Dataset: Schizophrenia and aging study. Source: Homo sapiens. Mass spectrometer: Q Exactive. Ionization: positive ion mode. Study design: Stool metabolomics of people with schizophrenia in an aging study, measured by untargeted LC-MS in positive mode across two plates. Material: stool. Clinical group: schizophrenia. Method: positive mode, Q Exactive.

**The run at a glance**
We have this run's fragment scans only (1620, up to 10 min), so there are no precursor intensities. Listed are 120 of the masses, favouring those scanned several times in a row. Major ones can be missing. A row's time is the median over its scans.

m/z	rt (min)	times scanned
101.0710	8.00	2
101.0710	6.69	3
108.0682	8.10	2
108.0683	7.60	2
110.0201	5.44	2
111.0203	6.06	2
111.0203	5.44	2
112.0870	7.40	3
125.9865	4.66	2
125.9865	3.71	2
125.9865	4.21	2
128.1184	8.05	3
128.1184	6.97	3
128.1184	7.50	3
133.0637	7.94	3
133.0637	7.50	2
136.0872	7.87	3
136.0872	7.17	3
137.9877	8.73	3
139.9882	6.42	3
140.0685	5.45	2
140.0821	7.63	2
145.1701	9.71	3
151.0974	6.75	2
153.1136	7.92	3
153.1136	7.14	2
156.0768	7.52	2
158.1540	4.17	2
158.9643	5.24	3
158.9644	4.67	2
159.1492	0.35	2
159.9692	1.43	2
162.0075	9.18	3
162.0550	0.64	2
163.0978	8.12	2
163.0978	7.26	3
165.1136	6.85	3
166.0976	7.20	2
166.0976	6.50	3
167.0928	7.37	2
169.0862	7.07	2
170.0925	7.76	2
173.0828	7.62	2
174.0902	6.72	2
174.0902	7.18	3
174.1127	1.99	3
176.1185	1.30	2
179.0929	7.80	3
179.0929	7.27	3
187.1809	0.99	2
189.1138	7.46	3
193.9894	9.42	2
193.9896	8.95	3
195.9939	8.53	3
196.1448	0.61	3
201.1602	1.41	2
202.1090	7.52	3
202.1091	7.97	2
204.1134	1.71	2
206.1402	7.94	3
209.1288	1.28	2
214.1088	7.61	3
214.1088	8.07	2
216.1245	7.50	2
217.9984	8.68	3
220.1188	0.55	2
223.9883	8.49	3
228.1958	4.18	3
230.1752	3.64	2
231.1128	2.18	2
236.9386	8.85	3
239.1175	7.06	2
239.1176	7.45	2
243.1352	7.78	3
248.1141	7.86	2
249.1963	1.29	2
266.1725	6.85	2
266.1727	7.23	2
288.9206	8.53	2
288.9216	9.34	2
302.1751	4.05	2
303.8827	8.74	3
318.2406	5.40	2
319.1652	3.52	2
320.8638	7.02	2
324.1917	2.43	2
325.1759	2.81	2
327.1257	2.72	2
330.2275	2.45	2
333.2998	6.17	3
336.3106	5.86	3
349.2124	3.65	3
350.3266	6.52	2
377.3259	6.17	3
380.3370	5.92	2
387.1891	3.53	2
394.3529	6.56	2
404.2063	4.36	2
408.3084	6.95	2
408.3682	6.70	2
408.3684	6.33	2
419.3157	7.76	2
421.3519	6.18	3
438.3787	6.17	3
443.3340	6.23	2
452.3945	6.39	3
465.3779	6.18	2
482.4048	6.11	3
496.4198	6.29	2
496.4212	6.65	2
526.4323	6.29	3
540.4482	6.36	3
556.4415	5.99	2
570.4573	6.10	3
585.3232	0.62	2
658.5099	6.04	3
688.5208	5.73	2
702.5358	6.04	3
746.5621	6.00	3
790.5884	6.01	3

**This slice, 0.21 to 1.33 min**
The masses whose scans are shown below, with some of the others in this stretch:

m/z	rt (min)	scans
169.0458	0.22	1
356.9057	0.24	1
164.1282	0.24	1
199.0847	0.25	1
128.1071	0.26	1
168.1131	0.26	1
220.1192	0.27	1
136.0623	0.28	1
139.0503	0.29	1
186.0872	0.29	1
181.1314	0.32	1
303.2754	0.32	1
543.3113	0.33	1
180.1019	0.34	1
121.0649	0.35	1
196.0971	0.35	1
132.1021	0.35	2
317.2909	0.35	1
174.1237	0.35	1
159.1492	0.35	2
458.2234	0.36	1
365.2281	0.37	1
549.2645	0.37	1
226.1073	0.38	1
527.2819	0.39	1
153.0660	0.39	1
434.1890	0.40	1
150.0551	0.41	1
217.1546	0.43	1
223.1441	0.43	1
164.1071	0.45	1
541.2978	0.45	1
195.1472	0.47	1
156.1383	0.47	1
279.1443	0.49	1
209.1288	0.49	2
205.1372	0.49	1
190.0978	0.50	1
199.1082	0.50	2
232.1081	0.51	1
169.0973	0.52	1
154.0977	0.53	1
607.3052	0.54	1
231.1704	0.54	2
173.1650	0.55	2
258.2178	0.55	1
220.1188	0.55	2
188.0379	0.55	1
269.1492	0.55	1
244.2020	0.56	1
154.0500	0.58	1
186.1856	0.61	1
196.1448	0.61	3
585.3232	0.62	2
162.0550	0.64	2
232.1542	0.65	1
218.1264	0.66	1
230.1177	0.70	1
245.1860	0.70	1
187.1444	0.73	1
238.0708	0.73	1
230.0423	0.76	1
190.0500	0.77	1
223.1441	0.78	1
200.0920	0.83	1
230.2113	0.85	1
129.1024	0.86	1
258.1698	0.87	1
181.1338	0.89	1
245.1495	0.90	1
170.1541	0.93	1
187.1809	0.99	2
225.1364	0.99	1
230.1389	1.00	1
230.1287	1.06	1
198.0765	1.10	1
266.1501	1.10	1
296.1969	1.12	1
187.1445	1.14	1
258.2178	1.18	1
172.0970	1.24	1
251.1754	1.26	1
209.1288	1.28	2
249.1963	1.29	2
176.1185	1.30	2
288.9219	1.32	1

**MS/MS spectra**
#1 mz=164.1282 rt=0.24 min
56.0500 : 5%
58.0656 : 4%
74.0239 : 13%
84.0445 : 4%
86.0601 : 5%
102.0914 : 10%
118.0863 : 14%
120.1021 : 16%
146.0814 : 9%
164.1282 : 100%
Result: Composition C7H18NO3+; not identified further.
Ranked candidates for C7H18NO3 [M]+: tris(2-hydroxyethyl)-methylazanium, C[N+](CCO)(CCO)CCO (0.40); something else (0.60)

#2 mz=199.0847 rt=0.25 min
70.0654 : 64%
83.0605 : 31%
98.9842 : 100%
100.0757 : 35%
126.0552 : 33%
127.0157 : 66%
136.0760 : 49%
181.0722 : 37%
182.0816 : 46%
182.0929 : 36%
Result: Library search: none. Tentative formulas, best first: C5H16N2O4P+ 0.54. Top candidate: [M+H]+ of C5H15N2O4P. By mass alone: 83.0605 C4H7N2+, 70.0654 C4H8N+. Commonly read as 70.0654 (proline immonium), though other structures fit.

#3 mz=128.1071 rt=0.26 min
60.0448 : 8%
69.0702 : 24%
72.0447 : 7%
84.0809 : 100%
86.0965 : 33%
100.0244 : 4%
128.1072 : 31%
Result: Assigned ions: 86.0965 C5H12N+, 84.0809 C5H10N+. Composition C7H14NO+; not identified further.

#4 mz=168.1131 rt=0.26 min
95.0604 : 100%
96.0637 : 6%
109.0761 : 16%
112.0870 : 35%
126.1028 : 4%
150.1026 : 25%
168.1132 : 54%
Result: C8H13N3O, [M+H]+, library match (level 2). SMILES O=C(CC)NCCc1c[nH]cn1

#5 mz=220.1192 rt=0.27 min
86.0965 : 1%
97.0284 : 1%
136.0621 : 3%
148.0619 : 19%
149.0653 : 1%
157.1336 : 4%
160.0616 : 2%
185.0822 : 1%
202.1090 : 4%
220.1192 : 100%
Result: Fragments: 202.1090 C10H12N5+, 160.0616 C7H6N5+, 148.0619 C6H6N5+, 136.0621 C5H6N5+. Composition C10H14N5O+; not identified further.

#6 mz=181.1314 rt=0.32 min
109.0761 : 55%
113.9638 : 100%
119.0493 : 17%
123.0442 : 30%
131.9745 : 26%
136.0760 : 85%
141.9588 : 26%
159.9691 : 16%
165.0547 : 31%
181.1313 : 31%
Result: Composition C8H18N2NaO+; not identified further. Another ion of the same compound would help confirm this. Some main peaks are unassigned, so the spectrum may be mixed.

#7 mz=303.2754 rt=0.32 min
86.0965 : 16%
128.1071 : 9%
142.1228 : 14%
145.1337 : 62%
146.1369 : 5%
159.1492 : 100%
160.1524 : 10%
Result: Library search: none. Tentative formulas, best first: C15H35N4O2+ 0.68. Top candidate: [M+H]+ of C15H34N4O2. By mass alone: 159.1492 C8H19N2O+, 145.1337 C7H17N2O+, 142.1228 C8H16NO+, 128.1071 C7H14NO+, 86.0965 C5H12N+. Commonly read as 86.0965 (leucine or isoleucine immonium), though other structures fit.

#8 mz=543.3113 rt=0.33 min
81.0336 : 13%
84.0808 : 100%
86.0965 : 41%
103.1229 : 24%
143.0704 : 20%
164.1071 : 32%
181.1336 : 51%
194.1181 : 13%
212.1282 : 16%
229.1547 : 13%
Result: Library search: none. Tentative formulas, best first: C27H47N2O7S+ 0.25; C23H47N2O12+ 0.21; C27H49N2O5P2+ 0.10. By mass alone: 164.1071 C10H14NO+, 143.0704 C7H11O3+, 103.1229 C5H15N2+, 86.0965 C5H12N+, 84.0808 C5H10N+. Commonly read as 86.0965 (leucine or isoleucine immonium), 84.0808 (lysine or pipecolate immonium), though other structures fit.

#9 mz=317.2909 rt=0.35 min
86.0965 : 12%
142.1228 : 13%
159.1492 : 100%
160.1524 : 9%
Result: Composition C16H37N4O2+; not identified further.

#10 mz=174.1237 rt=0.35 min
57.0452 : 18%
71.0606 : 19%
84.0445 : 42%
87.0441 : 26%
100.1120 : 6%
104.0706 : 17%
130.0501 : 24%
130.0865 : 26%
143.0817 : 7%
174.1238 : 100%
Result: Ion C7H16N3O2+, likely [M+H]+ of C7H15N3O2; structure open.
Ranked candidates for C7H15N3O2 [M+H]+: CN=C(NC)NCCCC(=O)O (in silico) (0.21); something else (0.79)

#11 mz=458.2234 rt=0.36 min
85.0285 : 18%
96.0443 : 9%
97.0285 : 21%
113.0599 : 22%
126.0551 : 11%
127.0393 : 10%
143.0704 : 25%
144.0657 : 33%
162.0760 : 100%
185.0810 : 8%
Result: Peaks explained: 162.0760 C6H12NO4+, 144.0657 C6H10NO3+, 143.0704 C7H11O3+, 113.0599 C6H9O2+, 97.0285 C5H5O2+, 85.0285 C4H5O2+. Ion formula probably C18H36NO12+.

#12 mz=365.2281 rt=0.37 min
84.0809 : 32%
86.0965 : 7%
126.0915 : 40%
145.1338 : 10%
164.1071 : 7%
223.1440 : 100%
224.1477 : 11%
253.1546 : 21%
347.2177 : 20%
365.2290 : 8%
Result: Assigned ions: 347.2177 C16H31N2O6+, 253.1546 C13H21N2O3+, 145.1338 C7H17N2O+, 126.0915 C7H12NO+, 86.0965 C5H12N+, 84.0809 C5H10N+. Ion formula probably C16H33N2O7+.

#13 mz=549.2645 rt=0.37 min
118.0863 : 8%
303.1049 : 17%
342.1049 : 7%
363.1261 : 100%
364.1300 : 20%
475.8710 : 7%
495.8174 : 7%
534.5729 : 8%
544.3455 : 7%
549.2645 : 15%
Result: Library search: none. Tentative formulas, best first: C27H42N4O4PS+ 0.08. By mass alone: 118.0863 C5H12NO2+.

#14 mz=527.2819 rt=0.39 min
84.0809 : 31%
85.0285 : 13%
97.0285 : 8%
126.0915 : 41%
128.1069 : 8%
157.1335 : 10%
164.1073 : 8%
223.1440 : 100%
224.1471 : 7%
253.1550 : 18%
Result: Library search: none. No formula scored well. By mass alone: 164.1073 C10H14NO+, 157.1335 C8H17N2O+, 126.0915 C7H12NO+, 85.0285 C4H5O2+, 84.0809 C5H10N+. Commonly read as 84.0809 (lysine or pipecolate immonium), though other structures fit.

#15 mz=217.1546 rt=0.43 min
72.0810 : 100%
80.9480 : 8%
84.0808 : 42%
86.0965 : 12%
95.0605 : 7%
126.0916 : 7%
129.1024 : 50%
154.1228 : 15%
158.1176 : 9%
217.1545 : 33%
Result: Fragment formulas: 129.1024 C6H13N2O+, 72.0810 C4H10N+. Ion C10H21N2O3+, likely [M+H]+ of C10H20N2O3; structure open. Class: Carboxylic acids and derivatives.

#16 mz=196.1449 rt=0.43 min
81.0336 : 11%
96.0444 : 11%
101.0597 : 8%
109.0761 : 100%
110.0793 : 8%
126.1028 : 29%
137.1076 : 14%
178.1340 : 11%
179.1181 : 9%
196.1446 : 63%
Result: Assigned product ions: 126.1028 C6H12N3+, 109.0761 C6H9N2+. Ion formula probably C10H18N3O+.

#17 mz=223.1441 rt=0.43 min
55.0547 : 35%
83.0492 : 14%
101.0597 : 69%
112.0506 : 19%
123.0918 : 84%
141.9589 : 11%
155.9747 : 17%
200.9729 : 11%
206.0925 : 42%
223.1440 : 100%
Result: Fragments: 123.0918 C7H11N2+, 101.0597 C5H9O2+, 83.0492 C5H7O+, 55.0547 C4H7+. Composition C12H19N2O2+; not identified further.

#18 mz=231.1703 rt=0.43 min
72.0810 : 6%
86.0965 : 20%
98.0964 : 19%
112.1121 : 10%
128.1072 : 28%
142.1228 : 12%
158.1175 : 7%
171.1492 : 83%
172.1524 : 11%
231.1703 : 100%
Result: Assigned product ions: 171.1492 C9H19N2O+, 128.1072 C7H14NO+, 86.0965 C5H12N+. Ion C11H23N2O3+, likely [M+H]+ of C11H22N2O3; structure open.

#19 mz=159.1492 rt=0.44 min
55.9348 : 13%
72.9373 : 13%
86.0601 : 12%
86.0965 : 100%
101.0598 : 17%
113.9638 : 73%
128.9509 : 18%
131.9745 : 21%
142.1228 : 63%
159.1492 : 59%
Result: Fragment formulas: 142.1228 C8H16NO+, 86.0965 C5H12N+, 86.0601 C4H8NO+. [M+H]+ of C8H18N2O, probably C3:0 Cadaverine, CCC(=O)NCCCCCN. Class: Carboxylic acids and derivatives.
Ranked candidates for C8H18N2O [M+H]+: C3:0 Cadaverine, CCC(=O)NCCCCCN (0.88); something else (0.12)

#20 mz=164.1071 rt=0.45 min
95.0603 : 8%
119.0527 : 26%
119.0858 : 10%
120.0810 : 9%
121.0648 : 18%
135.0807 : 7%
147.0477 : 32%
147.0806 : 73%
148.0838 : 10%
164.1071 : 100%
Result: Ion C10H14NO+, likely [M+H]+ of C10H13NO; structure open.

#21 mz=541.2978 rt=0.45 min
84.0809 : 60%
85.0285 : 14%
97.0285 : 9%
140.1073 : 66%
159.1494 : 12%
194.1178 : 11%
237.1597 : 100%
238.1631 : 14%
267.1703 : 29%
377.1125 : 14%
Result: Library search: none. Tentative formulas, best first: C24H49N2O7S2+ 0.12; C24H41N6O8+ 0.09. By mass alone: 159.1494 C8H19N2O+, 140.1073 C8H14NO+, 97.0285 C5H5O2+, 85.0285 C4H5O2+, 84.0809 C5H10N+. Commonly read as 84.0809 (lysine or pipecolate immonium), though other structures fit.

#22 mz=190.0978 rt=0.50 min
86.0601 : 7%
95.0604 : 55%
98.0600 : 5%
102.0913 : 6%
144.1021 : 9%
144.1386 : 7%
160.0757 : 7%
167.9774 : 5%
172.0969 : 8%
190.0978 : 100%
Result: Ion formula probably C10H12N3O+. The call may need more than this one scan.

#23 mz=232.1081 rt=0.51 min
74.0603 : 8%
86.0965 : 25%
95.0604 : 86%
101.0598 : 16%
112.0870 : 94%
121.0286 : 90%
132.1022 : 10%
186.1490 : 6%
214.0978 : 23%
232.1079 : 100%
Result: [M+H]+ of C12H13N3O2; best candidate, uncertain: 4-hydroxy-N-[2-(1H-imidazol-5-yl)ethyl]benzamide, O=C(NCCc1cnc[nH]1)c1ccc(O)cc1. Class: Benzene and substituted derivatives.
Ranked candidates for C12H13N3O2 [M+H]+: 4-hydroxy-N-[2-(1H-imidazol-5-yl)ethyl]benzamide, O=C(NCCc1cnc[nH]1)c1ccc(O)cc1 (0.54); something else (0.46)

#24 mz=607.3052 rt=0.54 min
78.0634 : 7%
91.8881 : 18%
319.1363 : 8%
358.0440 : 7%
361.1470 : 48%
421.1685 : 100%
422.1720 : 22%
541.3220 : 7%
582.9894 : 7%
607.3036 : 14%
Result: Ion formula probably C25H48N2NaO13+. Another ion of the same compound would help confirm this.

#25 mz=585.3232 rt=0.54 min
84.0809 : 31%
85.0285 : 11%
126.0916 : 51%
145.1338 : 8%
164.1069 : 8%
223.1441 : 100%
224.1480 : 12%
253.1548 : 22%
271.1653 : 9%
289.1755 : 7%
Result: Peaks explained: 223.1441 C12H19N2O2+, 126.0916 C7H12NO+, 84.0809 C5H10N+. Ion formula probably C25H49N2O13+.

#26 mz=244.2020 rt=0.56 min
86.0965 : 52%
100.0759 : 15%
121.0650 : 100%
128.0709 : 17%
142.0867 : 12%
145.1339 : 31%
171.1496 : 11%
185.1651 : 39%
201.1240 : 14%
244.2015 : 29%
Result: Ion formula probably C12H26N3O2+. Class: Carboxylic acids and derivatives.

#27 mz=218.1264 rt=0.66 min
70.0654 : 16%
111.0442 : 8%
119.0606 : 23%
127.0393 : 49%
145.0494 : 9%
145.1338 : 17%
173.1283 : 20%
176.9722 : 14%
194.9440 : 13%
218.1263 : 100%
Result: Composition C10H17N3NaO+; not identified further. Another ion of the same compound would help confirm this.

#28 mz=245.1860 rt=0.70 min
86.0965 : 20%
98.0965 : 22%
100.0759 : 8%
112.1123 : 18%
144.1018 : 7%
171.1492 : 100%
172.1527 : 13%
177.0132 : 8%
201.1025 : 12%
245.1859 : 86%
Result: Fragment formulas: 171.1492 C9H19N2O+, 144.1018 C7H14NO2+, 112.1123 C7H14N+, 100.0759 C5H10NO+, 98.0965 C6H12N+, 86.0965 C5H12N+. Ion C12H25N2O3+, likely [M+H]+ of C12H24N2O3; structure open.

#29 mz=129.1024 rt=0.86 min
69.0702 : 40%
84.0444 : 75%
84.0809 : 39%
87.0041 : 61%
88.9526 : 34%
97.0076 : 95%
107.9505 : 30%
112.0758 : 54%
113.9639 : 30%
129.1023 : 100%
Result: Ion C6H13N2O+, likely [M+H]+ of C6H12N2O; structure open. Some main peaks are unassigned, so the spectrum may be mixed.

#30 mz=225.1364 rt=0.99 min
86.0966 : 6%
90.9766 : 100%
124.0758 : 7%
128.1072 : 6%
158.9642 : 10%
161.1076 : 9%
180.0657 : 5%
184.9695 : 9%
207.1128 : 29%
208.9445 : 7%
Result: Ion formula probably C10H22KN2O+. Another ion of the same compound would help confirm this. Some main peaks are unassigned, so the spectrum may be mixed.

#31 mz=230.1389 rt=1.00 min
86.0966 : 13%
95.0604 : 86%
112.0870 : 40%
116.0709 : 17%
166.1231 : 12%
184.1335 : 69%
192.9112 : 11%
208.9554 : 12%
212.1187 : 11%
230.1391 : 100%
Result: Fragments: 184.1335 C10H18NO2+, 166.1231 C10H16NO+, 116.0709 C5H10NO2+, 86.0966 C5H12N+. Ion formula probably C11H20NO4+.

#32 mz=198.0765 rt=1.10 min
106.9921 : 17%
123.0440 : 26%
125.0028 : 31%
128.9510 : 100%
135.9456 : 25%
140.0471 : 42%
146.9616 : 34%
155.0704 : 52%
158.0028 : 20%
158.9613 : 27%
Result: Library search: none. No formula scored well. Losses from the precursor: HNCO to 155.0704, C2H5NO2 to 123.0440. By mass alone: 155.0704 C8H11O3+, 123.0440 C7H7O2+.

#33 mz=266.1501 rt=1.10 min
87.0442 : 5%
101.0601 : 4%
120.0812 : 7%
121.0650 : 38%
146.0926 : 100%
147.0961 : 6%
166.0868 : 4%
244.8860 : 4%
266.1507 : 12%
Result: Fragment formulas: 166.0868 C9H12NO2+, 146.0926 C5H12N3O2+, 121.0650 C8H9O+, 120.0812 C8H10N+, 101.0601 C5H9O2+, 87.0442 C4H7O2+. Ion formula probably C13H20N3O3+.

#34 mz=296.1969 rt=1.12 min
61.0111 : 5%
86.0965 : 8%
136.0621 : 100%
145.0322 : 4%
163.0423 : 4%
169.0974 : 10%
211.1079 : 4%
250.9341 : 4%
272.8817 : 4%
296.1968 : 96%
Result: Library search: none. No formula scored well. By mass alone: 169.0974 C8H13N2O2+, 86.0965 C5H12N+.

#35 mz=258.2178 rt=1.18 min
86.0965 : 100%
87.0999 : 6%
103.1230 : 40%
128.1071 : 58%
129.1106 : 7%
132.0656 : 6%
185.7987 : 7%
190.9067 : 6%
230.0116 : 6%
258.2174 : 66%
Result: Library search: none. Tentative formulas, best first: C13H28N3O2+ 0.19. By mass alone: 128.1071 C7H14NO+, 103.1230 C5H15N2+, 86.0965 C5H12N+. Commonly read as 86.0965 (leucine or isoleucine immonium), though other structures fit.

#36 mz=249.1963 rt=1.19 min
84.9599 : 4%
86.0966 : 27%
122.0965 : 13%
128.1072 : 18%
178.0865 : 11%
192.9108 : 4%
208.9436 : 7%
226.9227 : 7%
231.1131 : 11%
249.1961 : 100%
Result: Ion C15H25N2O+, likely [M+H]+ of C15H24N2O; structure open.

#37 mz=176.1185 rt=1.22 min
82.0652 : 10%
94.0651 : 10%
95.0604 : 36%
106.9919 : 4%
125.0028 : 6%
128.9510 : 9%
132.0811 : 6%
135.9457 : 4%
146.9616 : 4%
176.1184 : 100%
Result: Ion C10H14N3+, likely [M+H]+ of C10H13N3; structure open.

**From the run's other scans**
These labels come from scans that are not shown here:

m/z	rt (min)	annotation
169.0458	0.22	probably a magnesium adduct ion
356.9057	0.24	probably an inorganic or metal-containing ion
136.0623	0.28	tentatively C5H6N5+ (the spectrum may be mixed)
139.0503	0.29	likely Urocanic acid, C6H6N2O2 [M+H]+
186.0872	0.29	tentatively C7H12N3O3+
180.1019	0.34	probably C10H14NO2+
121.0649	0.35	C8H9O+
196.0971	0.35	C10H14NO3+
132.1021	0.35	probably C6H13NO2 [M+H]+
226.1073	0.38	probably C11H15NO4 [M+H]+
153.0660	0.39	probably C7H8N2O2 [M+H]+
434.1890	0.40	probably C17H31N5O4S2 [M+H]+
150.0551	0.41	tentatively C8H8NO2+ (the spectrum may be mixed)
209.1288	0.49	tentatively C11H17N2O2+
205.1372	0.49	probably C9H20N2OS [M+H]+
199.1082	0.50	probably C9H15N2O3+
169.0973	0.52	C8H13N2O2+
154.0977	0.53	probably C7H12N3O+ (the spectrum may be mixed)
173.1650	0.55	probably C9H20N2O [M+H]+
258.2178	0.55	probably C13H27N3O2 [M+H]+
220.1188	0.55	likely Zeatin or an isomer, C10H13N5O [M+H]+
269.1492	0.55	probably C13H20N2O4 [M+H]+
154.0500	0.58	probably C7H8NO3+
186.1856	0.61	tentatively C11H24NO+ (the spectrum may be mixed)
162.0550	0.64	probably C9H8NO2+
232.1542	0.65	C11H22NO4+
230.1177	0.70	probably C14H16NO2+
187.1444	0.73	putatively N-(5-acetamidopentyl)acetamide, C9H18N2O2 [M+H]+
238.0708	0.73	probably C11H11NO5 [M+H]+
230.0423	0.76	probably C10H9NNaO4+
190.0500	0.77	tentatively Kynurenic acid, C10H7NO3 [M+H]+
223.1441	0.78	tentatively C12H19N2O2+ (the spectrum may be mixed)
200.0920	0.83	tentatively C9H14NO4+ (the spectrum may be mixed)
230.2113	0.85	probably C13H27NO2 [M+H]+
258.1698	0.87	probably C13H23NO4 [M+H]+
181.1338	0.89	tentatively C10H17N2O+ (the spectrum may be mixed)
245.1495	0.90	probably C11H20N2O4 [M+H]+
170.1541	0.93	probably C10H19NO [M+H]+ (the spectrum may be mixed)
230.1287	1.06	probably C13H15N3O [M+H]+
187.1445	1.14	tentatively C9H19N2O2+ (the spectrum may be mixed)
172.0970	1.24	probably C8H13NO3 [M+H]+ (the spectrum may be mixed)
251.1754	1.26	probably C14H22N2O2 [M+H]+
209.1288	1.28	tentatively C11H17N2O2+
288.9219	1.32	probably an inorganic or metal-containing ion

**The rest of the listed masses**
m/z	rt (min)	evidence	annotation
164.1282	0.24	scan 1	C7H18NO3+
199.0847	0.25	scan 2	unlabelled
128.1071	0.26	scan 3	C7H14NO+
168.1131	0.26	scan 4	putatively CCC(=O)NCCc1c[nH]cn1, C8H13N3O [M+H]+
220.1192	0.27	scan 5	C10H14N5O+
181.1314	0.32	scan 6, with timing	probably [M+Na]+ of the molecule that gives 159.1492 (likely C3:0 Cadaverine)
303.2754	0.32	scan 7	unlabelled
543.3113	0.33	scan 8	unlabelled
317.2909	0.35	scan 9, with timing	probably [2M+H]+ of the molecule that gives 159.1492 (likely C3:0 Cadaverine)
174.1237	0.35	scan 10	probably C7H15N3O2 [M+H]+
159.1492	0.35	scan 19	likely C3:0 Cadaverine, C8H18N2O [M+H]+
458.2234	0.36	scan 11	tentatively C18H36NO12+
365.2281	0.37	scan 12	tentatively C16H33N2O7+
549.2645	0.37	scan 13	unlabelled
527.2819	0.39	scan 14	unlabelled
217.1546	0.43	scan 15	probably C10H20N2O3 [M+H]+
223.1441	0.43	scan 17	C12H19N2O2+
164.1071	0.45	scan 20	probably C10H13NO [M+H]+
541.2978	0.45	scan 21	unlabelled
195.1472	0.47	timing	probably [M+Na]+ of the molecule that gives 173.1650 (C9H20N2O)
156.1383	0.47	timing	probably [M+H-NH3]+ of the molecule that gives 173.1650 (C9H20N2O)
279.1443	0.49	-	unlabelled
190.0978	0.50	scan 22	tentatively C10H12N3O+
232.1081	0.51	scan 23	tentatively 4-hydroxy-N-[2-(1H-imidazol-5-yl)ethyl]benzamide, C12H13N3O2 [M+H]+
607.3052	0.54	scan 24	tentatively C25H48N2NaO13+
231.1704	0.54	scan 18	probably C11H22N2O3 [M+H]+
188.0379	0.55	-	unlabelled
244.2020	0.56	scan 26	tentatively C12H26N3O2+
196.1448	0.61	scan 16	tentatively C10H18N3O+
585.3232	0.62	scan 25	tentatively C25H49N2O13+
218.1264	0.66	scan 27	probably C10H17N3NaO+
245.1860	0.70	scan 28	probably C12H24N2O3 [M+H]+
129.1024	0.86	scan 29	probably C6H12N2O [M+H]+ (the spectrum may be mixed)
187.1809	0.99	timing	probably [M+NH4]+ of the molecule that gives 170.1541 (C10H19NO)
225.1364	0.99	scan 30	tentatively C10H22KN2O+ (the spectrum may be mixed)
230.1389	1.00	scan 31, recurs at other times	tentatively C11H20NO4+ (perhaps background, or a peak's tail)
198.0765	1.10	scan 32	unlabelled
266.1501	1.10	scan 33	tentatively C13H20N3O3+
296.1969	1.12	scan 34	unlabelled
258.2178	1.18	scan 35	unlabelled
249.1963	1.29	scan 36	probably C15H24N2O [M+H]+
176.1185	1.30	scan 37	probably C10H13N3 [M+H]+

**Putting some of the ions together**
- At 0.35 min, 3 masses probably come from one molecule, likely C3:0 Cadaverine (C8H18N2O): 159.1492 [M+H]+, 181.1314 [M+Na]+ and 317.2909 [2M+H]+.
- At 0.55 min, 3 masses probably come from one molecule, C9H20N2O: 173.1650 [M+H]+, 195.1472 [M+Na]+ and 156.1383 [M+H-NH3]+.
- At 0.93 min, 2 masses probably come from one molecule, C10H19NO: 170.1541 [M+H]+ and 187.1809 [M+NH4]+.